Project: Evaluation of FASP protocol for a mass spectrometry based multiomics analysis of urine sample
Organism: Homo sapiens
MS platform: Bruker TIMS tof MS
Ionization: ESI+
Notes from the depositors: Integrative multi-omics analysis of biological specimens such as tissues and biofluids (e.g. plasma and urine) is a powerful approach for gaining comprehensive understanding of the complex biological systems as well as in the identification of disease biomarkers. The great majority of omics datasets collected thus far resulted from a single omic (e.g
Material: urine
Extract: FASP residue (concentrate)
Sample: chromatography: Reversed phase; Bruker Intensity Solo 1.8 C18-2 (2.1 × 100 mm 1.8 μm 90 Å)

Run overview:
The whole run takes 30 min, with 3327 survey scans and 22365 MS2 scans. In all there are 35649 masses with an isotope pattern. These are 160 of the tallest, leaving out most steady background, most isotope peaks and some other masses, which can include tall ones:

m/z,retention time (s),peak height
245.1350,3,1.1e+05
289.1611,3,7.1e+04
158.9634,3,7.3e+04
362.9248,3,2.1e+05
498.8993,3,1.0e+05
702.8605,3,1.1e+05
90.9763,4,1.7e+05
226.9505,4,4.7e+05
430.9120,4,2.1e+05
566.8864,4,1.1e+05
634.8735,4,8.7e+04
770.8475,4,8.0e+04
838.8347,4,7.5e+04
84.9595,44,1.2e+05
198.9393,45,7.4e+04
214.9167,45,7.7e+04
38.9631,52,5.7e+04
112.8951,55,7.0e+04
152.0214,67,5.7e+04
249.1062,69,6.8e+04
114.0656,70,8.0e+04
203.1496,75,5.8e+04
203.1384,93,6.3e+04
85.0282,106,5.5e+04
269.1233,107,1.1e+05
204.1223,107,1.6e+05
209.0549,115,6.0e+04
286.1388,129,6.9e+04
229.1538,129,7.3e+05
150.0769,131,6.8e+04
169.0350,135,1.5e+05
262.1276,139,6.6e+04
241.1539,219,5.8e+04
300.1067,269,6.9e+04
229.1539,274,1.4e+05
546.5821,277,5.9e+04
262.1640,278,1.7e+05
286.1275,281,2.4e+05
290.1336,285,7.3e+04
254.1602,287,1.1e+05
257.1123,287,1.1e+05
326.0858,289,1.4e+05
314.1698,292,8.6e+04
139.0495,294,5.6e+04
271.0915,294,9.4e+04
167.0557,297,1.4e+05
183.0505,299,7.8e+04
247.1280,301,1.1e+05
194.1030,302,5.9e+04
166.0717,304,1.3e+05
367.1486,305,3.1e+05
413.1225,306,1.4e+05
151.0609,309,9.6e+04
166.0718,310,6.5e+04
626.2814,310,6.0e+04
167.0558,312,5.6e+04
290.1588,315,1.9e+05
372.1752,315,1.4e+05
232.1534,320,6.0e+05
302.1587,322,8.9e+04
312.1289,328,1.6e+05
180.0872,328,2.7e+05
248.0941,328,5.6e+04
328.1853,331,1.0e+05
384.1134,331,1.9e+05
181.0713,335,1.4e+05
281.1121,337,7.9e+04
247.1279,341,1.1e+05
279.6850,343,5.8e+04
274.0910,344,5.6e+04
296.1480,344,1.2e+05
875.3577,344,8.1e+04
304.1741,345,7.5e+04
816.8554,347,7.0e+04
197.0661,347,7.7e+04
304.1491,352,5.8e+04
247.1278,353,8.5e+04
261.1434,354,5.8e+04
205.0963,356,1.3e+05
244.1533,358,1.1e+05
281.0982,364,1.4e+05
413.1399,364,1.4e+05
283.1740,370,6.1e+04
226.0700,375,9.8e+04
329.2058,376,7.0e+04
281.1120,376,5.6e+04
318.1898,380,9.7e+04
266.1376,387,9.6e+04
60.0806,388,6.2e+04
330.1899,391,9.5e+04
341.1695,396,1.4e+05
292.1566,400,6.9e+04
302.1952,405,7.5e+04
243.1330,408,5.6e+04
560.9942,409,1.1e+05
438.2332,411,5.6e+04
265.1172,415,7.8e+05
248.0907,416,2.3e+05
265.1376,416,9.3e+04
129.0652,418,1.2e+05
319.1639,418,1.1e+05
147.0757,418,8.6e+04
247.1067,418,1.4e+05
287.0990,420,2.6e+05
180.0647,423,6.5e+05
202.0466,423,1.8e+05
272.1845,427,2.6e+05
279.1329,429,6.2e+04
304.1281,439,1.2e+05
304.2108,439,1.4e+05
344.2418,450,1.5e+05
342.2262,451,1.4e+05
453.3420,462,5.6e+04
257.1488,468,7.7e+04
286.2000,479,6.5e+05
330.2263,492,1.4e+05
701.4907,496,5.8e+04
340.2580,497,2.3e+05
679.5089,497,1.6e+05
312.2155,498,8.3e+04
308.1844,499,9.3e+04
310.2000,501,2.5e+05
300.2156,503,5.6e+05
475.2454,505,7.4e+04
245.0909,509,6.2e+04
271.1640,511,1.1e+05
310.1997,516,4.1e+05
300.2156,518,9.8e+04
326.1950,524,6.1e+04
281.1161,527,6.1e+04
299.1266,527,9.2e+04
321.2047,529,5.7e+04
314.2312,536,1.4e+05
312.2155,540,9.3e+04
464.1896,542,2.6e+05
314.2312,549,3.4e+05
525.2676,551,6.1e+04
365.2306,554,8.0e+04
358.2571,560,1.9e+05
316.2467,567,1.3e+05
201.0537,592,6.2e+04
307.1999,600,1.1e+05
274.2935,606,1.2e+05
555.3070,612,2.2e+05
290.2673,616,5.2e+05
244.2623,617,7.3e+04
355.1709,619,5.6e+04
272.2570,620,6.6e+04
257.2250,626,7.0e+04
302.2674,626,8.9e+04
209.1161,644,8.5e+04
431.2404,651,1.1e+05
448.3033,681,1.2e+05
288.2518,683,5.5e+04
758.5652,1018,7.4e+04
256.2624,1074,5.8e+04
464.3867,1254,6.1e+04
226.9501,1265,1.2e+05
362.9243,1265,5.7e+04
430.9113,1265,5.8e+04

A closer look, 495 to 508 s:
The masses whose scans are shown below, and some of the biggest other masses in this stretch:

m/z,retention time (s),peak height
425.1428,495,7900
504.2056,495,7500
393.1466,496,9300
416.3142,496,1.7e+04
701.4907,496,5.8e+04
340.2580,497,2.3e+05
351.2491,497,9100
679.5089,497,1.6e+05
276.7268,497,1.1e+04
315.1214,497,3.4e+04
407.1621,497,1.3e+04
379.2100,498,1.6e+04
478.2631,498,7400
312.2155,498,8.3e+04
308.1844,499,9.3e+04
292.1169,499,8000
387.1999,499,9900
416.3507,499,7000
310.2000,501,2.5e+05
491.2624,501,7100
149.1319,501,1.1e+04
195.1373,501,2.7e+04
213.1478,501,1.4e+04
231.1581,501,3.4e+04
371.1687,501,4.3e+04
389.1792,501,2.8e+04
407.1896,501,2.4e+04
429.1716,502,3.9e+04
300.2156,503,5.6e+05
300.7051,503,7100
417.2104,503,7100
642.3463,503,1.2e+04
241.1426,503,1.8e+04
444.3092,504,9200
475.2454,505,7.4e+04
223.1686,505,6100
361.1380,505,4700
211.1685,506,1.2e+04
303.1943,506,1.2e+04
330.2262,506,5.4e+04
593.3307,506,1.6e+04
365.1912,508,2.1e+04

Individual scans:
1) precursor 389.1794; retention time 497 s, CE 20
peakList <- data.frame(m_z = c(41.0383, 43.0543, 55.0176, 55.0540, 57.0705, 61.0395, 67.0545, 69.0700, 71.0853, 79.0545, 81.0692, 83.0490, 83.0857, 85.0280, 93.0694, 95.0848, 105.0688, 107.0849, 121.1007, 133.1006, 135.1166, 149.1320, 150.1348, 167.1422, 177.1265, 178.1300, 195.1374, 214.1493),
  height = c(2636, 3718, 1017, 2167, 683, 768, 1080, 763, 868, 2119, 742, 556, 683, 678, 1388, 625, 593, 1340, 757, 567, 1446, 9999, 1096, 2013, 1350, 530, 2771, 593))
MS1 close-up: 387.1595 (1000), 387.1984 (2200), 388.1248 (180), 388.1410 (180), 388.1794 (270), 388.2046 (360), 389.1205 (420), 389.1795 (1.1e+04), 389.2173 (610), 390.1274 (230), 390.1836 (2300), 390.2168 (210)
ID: Tentative composition C18H29O9+. Another ion of the same compound would help confirm this.
Assigned peaks:
41.0383 C3H5+
43.0543 C3H7+
55.0176 C3H3O+
55.0540 C4H7+
57.0705 C4H9+
67.0545 C5H7+
69.0700 C5H9+
71.0853 C5H11+
79.0545 C6H7+
81.0692 C6H9+
83.0490 C5H7O+
83.0857 C6H11+
85.0280 C4H5O2+
93.0694 C7H9+
95.0848 C7H11+
105.0688 C8H9+
107.0849 C8H11+
121.1007 C9H13+
133.1006 C10H13+
135.1166 C10H15+
149.1320 C11H17+
167.1422 C11H19O+
177.1265 C12H17O+
195.1374 C12H19O2+

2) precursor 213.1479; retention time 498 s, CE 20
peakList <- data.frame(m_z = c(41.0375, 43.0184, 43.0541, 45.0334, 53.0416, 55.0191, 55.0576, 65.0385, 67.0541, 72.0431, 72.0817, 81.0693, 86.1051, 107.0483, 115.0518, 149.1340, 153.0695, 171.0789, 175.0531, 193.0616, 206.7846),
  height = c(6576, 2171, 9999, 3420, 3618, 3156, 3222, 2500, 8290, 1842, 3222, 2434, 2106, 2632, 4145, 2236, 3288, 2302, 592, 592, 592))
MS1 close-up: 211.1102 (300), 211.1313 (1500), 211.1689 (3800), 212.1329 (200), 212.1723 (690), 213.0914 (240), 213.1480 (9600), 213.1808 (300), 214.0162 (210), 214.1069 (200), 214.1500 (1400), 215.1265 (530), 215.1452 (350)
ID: Tentative composition C12H21O3+.
Assigned peaks:
41.0375 C3H5+
43.0184 C2H3O+
43.0541 C3H7+
45.0334 C2H5O+
65.0385 C5H5+
67.0541 C5H7+
81.0693 C6H9+
107.0483 C7H7O+

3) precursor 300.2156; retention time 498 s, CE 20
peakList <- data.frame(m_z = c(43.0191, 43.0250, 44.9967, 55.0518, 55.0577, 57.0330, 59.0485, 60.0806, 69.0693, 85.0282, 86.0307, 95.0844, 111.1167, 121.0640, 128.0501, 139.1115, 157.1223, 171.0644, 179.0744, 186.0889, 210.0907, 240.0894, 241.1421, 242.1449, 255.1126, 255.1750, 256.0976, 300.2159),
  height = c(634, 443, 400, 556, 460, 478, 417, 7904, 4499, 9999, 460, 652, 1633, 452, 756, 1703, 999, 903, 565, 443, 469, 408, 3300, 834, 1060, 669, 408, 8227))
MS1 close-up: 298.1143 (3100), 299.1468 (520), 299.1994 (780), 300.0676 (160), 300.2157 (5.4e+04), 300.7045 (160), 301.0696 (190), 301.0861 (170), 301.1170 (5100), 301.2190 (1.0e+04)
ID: Lipid: CAR 9:1 (C16H29NO4, [M+H]+).
Assigned peaks:
57.0330 C3H5O+
59.0485 C3H7O+
60.0806 C3H10N+
69.0693 C5H9+
85.0282 C4H5O2+
95.0844 C7H11+
111.1167 C8H15+
121.0640 C8H9O+
139.1115 C9H15O+
157.1223 C9H17O2+
171.0644 C8H11O4+
241.1421 C13H21O4+
300.2159 C16H30NO4+ (precursor)

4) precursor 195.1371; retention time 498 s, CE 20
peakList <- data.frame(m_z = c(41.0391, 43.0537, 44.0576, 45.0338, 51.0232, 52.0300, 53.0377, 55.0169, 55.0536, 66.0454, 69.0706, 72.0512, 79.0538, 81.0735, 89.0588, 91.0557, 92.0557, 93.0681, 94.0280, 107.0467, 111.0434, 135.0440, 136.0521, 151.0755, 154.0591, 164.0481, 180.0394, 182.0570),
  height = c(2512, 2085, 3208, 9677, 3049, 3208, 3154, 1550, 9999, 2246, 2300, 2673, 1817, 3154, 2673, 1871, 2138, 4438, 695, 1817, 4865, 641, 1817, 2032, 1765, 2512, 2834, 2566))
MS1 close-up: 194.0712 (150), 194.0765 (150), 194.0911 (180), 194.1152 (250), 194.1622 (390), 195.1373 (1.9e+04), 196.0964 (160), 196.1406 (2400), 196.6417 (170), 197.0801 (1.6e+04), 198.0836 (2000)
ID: Elutes with scan 1, which has this ion among its fragments, so it may be a piece formed before the scan. Going by this scan only: Ion formula C12H19O2+; adduct and structure open.
Assigned peaks:
41.0391 C3H5+
43.0537 C3H7+
45.0338 C2H5O+
51.0232 C4H3+
53.0377 C4H5+
55.0169 C3H3O+
55.0536 C4H7+
79.0538 C6H7+
111.0434 C6H7O2+
151.0755 C9H11O2+

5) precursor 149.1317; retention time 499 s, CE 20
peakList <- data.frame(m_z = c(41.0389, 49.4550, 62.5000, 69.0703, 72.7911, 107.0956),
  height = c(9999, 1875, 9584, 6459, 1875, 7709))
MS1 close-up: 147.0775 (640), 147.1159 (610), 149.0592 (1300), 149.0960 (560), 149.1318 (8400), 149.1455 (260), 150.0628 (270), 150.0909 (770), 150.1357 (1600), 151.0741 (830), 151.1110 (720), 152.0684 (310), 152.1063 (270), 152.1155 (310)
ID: Appears at about the same time as scan 1, which has this ion among its fragments, so it may be a piece formed before the scan. From this scan alone: Tentative composition C11H17+. Some main peaks are unassigned, so the spectrum may be mixed.

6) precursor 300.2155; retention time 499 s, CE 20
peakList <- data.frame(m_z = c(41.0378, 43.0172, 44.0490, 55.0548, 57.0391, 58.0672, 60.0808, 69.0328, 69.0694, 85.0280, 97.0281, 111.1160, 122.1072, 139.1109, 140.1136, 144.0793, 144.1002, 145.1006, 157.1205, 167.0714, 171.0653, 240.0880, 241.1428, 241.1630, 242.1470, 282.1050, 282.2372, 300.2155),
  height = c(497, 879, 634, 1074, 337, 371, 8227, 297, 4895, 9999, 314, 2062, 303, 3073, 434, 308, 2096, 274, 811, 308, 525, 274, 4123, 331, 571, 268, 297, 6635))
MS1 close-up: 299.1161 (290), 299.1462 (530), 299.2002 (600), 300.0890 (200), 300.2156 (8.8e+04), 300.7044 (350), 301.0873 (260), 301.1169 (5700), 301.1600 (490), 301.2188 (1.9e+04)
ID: Lipid: CAR 9:1 (C16H29NO4, [M+H]+). Double-bond position and branching are not determined.
Assigned peaks:
41.0378 C3H5+
43.0172 C2H3O+
44.0490 C2H6N+
55.0548 C4H7+
60.0808 C3H10N+
69.0694 C5H9+
85.0280 C4H5O2+
111.1160 C8H15+
139.1109 C9H15O+
171.0653 C8H11O4+
241.1428 C13H21O4+
300.2155 C16H30NO4+ (precursor)

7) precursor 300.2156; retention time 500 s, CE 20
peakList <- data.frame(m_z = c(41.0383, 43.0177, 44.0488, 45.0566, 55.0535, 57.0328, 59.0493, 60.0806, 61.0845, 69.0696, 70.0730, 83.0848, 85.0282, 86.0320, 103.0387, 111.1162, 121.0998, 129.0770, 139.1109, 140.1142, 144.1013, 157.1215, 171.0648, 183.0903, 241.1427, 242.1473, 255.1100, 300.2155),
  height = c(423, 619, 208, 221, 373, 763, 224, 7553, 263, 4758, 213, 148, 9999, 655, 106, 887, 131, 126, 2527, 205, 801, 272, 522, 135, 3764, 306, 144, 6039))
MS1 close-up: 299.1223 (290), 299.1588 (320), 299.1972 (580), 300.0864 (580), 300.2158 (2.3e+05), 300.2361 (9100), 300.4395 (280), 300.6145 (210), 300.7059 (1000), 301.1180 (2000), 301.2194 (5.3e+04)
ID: Level 3: CAR 9:1 | C16H29NO4 | [M+H]+.
Assigned peaks:
41.0383 C3H5+
43.0177 C2H3O+
57.0328 C3H5O+
60.0806 C3H10N+
69.0696 C5H9+
85.0282 C4H5O2+
111.1162 C8H15+
139.1109 C9H15O+
144.1013 C7H14NO2+
171.0648 C8H11O4+
241.1427 C13H21O4+
300.2155 C16H30NO4+ (precursor)

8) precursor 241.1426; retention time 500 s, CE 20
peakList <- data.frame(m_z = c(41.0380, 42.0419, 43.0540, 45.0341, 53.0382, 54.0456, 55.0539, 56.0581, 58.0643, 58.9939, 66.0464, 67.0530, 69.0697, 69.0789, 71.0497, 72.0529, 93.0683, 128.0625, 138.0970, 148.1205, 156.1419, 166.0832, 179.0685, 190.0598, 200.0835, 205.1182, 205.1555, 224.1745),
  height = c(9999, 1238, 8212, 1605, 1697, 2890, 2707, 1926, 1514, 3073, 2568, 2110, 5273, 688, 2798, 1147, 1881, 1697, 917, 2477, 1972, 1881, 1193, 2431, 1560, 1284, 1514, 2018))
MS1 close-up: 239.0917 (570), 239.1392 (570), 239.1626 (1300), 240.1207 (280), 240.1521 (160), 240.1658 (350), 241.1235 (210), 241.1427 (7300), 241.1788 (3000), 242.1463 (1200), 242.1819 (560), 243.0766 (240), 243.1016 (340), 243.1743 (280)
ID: Elutes with scan 3, whose fragments include this mass, so it may be a piece formed before the scan. Going by this scan only: Ion formula C13H21O4+; adduct and structure open. May be an in-source fragment.
Assigned peaks:
41.0380 C3H5+
43.0540 C3H7+
45.0341 C2H5O+
53.0382 C4H5+
55.0539 C4H7+
67.0530 C5H7+
69.0697 C5H9+
71.0497 C4H7O+
128.0625 C10H8+•

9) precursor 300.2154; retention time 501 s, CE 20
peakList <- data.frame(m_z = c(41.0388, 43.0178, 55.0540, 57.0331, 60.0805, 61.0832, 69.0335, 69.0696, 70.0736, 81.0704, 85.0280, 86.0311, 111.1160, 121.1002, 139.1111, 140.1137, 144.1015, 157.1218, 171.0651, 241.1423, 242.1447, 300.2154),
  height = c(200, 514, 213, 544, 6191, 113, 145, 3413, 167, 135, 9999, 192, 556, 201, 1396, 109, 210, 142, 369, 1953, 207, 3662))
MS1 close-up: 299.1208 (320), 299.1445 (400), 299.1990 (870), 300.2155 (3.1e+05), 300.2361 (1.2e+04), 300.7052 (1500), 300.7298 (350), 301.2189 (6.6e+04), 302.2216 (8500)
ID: [M+H]+ of CAR 9:1, C16H29NO4 (rule-based lipid annotation).
Assigned peaks:
43.0178 C2H3O+
57.0331 C3H5O+
60.0805 C3H10N+
69.0696 C5H9+
85.0280 C4H5O2+
111.1160 C8H15+
139.1111 C9H15O+
241.1423 C13H21O4+
300.2154 C16H30NO4+ (precursor)

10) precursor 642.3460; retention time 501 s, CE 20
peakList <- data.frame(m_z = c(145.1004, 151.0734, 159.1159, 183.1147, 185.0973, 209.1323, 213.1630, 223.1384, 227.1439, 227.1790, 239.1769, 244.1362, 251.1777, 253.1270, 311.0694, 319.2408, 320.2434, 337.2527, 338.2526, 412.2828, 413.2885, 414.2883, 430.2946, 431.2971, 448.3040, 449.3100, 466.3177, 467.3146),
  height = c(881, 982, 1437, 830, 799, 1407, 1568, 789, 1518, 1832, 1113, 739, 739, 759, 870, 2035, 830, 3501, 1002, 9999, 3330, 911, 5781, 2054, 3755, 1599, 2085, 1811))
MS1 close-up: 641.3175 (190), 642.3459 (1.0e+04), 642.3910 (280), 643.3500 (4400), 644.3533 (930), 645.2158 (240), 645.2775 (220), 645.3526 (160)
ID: [M+H]+ of C32H51NO12; a weak lead is CC(CCC(=O)NCC(=O)O)C1CCC2C3C(O)CC4CC(OC5OC(C(=O)O)C(O)C(O)C5O)CCC4(C)C3CC(O)C12C or something close to it. Class: Steroids and steroid derivatives.
Possible structures for C32H51NO12 [M+H]+ (probability):
CC(CCC(=O)NCC(=O)O)C1CCC2C3C(O)CC4CC(OC5OC(C(=O)O)C(O)C(O)C5O)CCC4(C)C3CC(O)C12C: 0.34
CC(CCC(=O)NCC(=O)O)C1CCC2C3CCC4CC(OC5OC(C(=O)O)C(O)C(O)C5O)CC(O)C4(C)C3CC(O)C12C: 0.08
not listed: 0.58
Assigned peaks:
145.1004 C11H13+
159.1159 C12H15+
209.1323 C16H17+
213.1630 C16H21+
227.1790 C17H23+
251.1777 C19H23+
253.1270 C10H21O7+
311.0694 C21H11O3+
319.2408 C24H31+
338.2526 C16H36NO6+
412.2828 C26H38NO3+
430.2946 C26H40NO4+
448.3040 C26H42NO5+
467.3146 C30H43O4+

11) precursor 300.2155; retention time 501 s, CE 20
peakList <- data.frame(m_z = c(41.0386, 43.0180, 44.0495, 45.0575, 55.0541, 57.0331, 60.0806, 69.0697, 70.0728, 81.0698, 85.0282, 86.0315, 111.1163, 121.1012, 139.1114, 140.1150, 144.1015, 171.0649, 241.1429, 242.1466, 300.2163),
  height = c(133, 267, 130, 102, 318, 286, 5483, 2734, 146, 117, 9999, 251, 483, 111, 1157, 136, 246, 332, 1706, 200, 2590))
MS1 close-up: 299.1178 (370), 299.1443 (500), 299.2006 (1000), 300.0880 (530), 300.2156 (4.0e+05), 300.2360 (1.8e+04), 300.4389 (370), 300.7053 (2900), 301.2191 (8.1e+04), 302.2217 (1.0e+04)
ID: CAR 9:1, C16H29NO4, [M+H]+; acylcarnitine by its class-specific fragments.
Assigned peaks:
60.0806 C3H10N+
69.0697 C5H9+
85.0282 C4H5O2+
111.1163 C8H15+
139.1114 C9H15O+
241.1429 C13H21O4+
300.2163 C16H30NO4+ (precursor)

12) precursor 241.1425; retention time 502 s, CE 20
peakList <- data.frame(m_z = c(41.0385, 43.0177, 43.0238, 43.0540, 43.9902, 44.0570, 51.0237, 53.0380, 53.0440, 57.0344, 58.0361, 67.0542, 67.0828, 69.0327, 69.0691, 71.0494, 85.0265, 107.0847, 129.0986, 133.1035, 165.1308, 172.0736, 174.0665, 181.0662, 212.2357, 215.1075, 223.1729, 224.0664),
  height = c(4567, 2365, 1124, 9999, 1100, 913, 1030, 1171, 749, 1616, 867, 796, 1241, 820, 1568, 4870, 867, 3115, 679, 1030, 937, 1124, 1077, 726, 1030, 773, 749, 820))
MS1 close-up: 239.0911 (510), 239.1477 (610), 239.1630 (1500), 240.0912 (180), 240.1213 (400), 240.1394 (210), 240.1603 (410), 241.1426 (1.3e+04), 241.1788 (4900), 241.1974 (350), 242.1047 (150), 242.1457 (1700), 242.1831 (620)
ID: Appears at about the same time as scan 3, whose fragments include this mass, so it may be a piece formed before the scan. Without that clue: Tentative composition C13H21O4+. May be an in-source fragment.
Assigned peaks:
41.0385 C3H5+
43.0177 C2H3O+
43.0540 C3H7+
51.0237 C4H3+
53.0380 C4H5+
67.0542 C5H7+
69.0327 C4H5O+
69.0691 C5H9+
71.0494 C4H7O+
107.0847 C8H11+

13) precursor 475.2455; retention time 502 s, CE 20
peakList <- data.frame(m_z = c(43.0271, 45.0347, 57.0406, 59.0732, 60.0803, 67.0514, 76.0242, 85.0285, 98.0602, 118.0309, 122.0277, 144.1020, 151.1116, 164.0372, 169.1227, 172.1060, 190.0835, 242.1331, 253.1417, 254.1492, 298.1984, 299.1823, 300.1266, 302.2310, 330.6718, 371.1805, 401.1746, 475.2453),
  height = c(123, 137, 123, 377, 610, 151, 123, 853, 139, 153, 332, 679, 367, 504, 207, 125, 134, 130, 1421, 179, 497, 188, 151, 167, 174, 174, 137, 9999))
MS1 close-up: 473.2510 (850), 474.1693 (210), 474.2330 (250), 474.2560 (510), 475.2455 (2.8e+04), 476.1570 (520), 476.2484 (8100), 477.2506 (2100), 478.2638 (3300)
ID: C22H39N2O7S+; most likely C22H38N2O7S as [M+H]+. No structure assigned. A better scan would help confirm this.
Possible structures for C22H38N2O7S [M+H]+ (probability):
CCCCCC=CC(CC(=O)OC(CC(=O)[O-])C[N+](C)(C)C)SCC(NC(C)=O)C(=O)O (in silico): 0.12
not listed: 0.88
Assigned peaks:
60.0803 C3H10N+
85.0285 C4H5O2+
98.0602 C5H8NO+
118.0309 C4H8NOS+
144.1020 C7H14NO2+
151.1116 C10H15O+
164.0372 C5H10NO3S+
253.1417 C14H21O4+
299.1823 C20H27S+
302.2310 C16H32NO4+
371.1805 C17H27N2O7+
475.2453 C22H39N2O7S+ (precursor)

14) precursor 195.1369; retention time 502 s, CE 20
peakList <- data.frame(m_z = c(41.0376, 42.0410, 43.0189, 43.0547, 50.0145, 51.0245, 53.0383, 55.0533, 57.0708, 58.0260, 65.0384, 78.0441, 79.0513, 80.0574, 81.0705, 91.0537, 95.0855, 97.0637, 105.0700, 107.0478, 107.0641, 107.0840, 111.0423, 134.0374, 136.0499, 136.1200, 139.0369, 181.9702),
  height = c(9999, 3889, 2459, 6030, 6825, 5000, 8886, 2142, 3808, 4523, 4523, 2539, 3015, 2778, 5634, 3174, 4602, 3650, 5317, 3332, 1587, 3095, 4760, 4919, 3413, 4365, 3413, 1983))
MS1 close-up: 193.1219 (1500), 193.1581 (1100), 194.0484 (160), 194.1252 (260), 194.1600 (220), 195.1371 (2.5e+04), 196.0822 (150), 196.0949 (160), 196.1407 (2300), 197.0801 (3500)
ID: Comes out with scan 1, whose fragments include this mass, so it may be a piece broken off in the ion source. Without that clue: Ion formula C12H19O2+; adduct and structure open.
Possible structures for C12H18O2 [M+H]+ (probability):
C=C(C)C1CC=C(C)C(OC(C)=O)C1: 0.19
Sedanolide, CCCCC1OC(=O)C2=CCCCC21: 0.12
not listed: 0.69
Assigned peaks:
41.0376 C3H5+
43.0547 C3H7+
50.0145 C4H2+•
53.0383 C4H5+
55.0533 C4H7+
65.0384 C5H5+
81.0705 C6H9+
91.0537 C7H7+
95.0855 C7H11+
97.0637 C6H9O+
105.0700 C8H9+
107.0478 C7H7O+

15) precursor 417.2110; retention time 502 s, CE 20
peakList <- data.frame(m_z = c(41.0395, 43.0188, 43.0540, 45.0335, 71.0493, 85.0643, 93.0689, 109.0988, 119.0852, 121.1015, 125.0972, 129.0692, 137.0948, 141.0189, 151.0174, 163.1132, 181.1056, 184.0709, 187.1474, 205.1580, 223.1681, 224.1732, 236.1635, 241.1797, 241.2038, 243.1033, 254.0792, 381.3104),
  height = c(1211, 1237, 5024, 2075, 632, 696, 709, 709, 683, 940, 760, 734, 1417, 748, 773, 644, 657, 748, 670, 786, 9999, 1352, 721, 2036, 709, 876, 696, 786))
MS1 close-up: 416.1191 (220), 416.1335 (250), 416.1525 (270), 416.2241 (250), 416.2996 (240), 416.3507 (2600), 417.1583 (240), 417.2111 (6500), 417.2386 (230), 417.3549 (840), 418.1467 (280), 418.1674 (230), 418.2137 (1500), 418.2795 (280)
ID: Tentative composition C20H33O9+. A better scan would help confirm this.
Assigned peaks:
43.0540 C3H7+
45.0335 C2H5O+
71.0493 C4H7O+
85.0643 C5H9O+
93.0689 C7H9+
119.0852 C9H11+
121.1015 C9H13+
129.0692 C10H9+
137.0948 C9H13O+
181.1056 C7H17O5+
187.1474 C14H19+
205.1580 C14H21O+
223.1681 C14H23O2+
241.1797 C14H25O3+

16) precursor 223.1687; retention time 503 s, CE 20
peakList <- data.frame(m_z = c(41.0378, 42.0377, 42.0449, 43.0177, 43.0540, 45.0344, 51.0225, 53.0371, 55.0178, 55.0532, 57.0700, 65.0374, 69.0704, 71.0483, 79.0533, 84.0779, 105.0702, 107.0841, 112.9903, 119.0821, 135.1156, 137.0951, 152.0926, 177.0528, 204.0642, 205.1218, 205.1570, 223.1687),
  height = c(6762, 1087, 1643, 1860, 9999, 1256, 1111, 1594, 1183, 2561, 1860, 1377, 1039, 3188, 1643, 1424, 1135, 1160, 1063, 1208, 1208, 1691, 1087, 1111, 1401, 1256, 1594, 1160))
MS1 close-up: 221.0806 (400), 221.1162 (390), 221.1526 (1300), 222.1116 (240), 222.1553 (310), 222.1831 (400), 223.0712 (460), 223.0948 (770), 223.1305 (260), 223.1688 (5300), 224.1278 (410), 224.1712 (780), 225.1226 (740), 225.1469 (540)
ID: Appears at about the same time as scan 15, which has this ion among its fragments, so it may be a piece broken off in the ion source. Going by this scan only: Tentative composition C14H23O2+.
Assigned peaks:
41.0378 C3H5+
43.0177 C2H3O+
43.0540 C3H7+
51.0225 C4H3+
55.0178 C3H3O+
55.0532 C4H7+
57.0700 C4H9+
65.0374 C5H5+
69.0704 C5H9+
71.0483 C4H7O+
79.0533 C6H7+
105.0702 C8H9+
107.0841 C8H11+
135.1156 C10H15+
137.0951 C9H13O+
205.1570 C14H21O+
223.1687 C14H23O2+ (precursor)

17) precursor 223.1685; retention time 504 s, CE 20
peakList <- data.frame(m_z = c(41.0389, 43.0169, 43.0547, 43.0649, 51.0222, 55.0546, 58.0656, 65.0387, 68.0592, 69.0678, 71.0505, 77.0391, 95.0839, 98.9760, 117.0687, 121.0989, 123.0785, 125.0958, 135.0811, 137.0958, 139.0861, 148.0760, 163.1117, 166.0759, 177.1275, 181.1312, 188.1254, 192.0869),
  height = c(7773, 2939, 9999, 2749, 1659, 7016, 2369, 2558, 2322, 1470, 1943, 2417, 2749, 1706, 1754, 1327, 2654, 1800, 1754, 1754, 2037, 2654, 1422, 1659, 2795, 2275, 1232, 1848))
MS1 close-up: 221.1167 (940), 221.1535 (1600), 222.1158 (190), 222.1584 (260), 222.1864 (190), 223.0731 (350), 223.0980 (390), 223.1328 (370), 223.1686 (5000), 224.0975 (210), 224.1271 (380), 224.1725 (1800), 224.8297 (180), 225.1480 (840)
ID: Comes out with scan 15, which has this ion among its fragments, so it may be a piece formed before the scan. From this scan alone: Ion formula C14H23O2+; adduct and structure open.
Assigned peaks:
41.0389 C3H5+
43.0169 C2H3O+
43.0547 C3H7+
51.0222 C4H3+
55.0546 C4H7+
65.0387 C5H5+
77.0391 C6H5+
117.0687 C9H9+
125.0958 C8H13O+
137.0958 C9H13O+
163.1117 C11H15O+
177.1275 C12H17O+

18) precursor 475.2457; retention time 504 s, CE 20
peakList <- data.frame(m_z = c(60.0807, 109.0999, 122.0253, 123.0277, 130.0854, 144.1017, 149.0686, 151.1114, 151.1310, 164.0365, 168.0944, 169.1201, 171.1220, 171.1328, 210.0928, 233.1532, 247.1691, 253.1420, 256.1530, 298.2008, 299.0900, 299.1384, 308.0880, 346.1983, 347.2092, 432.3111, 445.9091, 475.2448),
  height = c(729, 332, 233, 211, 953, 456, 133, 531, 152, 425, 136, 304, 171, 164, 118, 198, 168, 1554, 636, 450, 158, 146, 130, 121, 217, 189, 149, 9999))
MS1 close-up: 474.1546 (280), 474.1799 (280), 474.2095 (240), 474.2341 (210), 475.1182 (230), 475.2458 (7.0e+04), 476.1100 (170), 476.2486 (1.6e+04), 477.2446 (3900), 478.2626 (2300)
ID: C22H39N2O7S+; most likely C22H38N2O7S as [M+H]+. No structure assigned. A better scan would help confirm this.
Possible structures for C22H38N2O7S [M+H]+ (probability):
CCCCCC=CC(CC(=O)OC(CC(=O)[O-])C[N+](C)(C)C)SCC(NC(C)=O)C(=O)O (in silico): 0.12
not listed: 0.88
Assigned peaks:
60.0807 C3H10N+
109.0999 C8H13+
123.0277 C3H7O5+
130.0854 C6H12NO2+
144.1017 C7H14NO2+
151.1114 C10H15O+
164.0365 C5H10NO3S+
233.1532 C15H21O2+
247.1691 C16H23O2+
253.1420 C14H21O4+
256.1530 C13H22NO4+
298.2008 C16H28NO4+
299.0900 C9H19N2O7S+
475.2448 C22H39N2O7S+ (precursor)

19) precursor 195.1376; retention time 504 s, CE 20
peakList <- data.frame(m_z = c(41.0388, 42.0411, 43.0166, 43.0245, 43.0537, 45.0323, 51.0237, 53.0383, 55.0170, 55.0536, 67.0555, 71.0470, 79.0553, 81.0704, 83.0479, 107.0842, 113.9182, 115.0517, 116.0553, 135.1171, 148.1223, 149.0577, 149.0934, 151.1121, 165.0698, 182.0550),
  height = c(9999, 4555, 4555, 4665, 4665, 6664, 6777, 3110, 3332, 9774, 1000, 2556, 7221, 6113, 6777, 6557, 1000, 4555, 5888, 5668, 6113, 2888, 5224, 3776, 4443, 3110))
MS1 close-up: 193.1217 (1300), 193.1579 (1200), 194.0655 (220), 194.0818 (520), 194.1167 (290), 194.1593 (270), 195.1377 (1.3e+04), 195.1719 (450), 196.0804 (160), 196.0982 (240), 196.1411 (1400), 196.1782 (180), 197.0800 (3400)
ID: Comes out with scan 1, which has this ion among its fragments, so it may be a piece broken off in the ion source. Without that clue: Tentative composition C12H19O2+.

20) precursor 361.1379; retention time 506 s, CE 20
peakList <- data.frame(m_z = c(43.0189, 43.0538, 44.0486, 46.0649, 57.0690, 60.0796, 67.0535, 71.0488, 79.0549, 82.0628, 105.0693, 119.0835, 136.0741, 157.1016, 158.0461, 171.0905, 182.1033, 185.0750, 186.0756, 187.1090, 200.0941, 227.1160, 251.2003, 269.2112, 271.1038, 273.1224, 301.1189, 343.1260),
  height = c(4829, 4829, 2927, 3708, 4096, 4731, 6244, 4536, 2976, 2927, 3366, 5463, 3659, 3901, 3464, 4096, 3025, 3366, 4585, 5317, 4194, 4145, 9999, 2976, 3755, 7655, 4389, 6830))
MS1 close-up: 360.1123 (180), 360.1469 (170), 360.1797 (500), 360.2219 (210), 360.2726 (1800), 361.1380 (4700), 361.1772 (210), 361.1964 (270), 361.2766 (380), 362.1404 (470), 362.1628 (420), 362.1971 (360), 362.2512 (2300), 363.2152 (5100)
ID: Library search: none. No formula scored well. Fragments with one fitting formula: 171.0905 C11H11N2+, 105.0693 C8H9+, 71.0488 C4H7O+, 67.0535 C5H7+, 46.0649 C2H8N+, 43.0538 C3H7+.

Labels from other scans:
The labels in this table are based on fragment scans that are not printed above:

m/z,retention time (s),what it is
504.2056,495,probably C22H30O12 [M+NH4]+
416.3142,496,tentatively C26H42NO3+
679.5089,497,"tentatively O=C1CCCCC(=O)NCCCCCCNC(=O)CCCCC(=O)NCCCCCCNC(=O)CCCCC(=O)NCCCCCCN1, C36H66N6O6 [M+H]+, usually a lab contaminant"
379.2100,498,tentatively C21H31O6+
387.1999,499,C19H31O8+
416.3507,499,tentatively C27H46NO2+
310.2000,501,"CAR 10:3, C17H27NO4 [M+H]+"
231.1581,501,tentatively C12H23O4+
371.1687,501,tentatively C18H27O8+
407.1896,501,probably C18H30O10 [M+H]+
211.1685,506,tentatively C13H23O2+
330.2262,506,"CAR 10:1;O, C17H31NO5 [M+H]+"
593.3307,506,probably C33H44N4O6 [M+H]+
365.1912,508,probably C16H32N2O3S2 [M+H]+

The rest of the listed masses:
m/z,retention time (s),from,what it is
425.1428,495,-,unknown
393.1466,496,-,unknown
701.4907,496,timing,"probably [M+Na]+ of the molecule that gives 679.5089 (C36H66N6O6), usually a lab contaminant"
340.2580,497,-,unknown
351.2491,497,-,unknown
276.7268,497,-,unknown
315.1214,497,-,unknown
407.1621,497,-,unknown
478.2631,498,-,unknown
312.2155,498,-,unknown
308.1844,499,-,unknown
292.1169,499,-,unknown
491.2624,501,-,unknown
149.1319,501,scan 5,tentatively C11H17+ (the spectrum may be mixed)
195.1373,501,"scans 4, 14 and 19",C12H19O2+
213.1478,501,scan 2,tentatively C12H21O3+
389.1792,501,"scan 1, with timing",probably [M+H-H2O]+ of the molecule that gives 407.1896 (C18H30O10)
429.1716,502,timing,probably [M+Na]+ of the molecule that gives 407.1896 (C18H30O10)
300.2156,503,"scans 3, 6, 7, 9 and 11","CAR 9:1, C16H29NO4 [M+H]+"
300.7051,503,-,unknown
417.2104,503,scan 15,tentatively C20H33O9+
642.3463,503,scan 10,"tentatively CC(CCC(=O)NCC(=O)O)C1CCC2C3C(O)CC4CC(OC5OC(C(=O)O)C(O)C(O)C5O)CCC4(C)C3CC(O)C12C or an isomer, C32H51NO12 [M+H]+"
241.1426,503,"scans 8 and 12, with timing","C13H21O4+, probably an in-source fragment of the molecule that gives 300.2156 (CAR 9:1)"
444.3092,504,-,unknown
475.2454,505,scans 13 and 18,probably C22H38N2O7S [M+H]+
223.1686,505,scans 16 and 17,tentatively C14H23O2+
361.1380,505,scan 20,unknown
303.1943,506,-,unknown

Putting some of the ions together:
- At 497 s, 2 masses probably come from one molecule, tentatively O=C1CCCCC(=O)NCCCCCCNC(=O)CCCCC(=O)NCCCCCCNC(=O)CCCCC(=O)NCCCCCCN1 (C36H66N6O6), usually a lab contaminant: 679.5089 [M+H]+ and 701.4907 [M+Na]+.
- At 501 s, 3 masses probably come from one molecule, C18H30O10: 407.1896 [M+H]+, 429.1716 [M+Na]+ and 389.1792 [M+H-H2O]+.
- At 503 s, 2 masses probably come from one molecule, CAR 9:1 (C16H29NO4): 300.2156 [M+H]+ and 241.1426 fragment.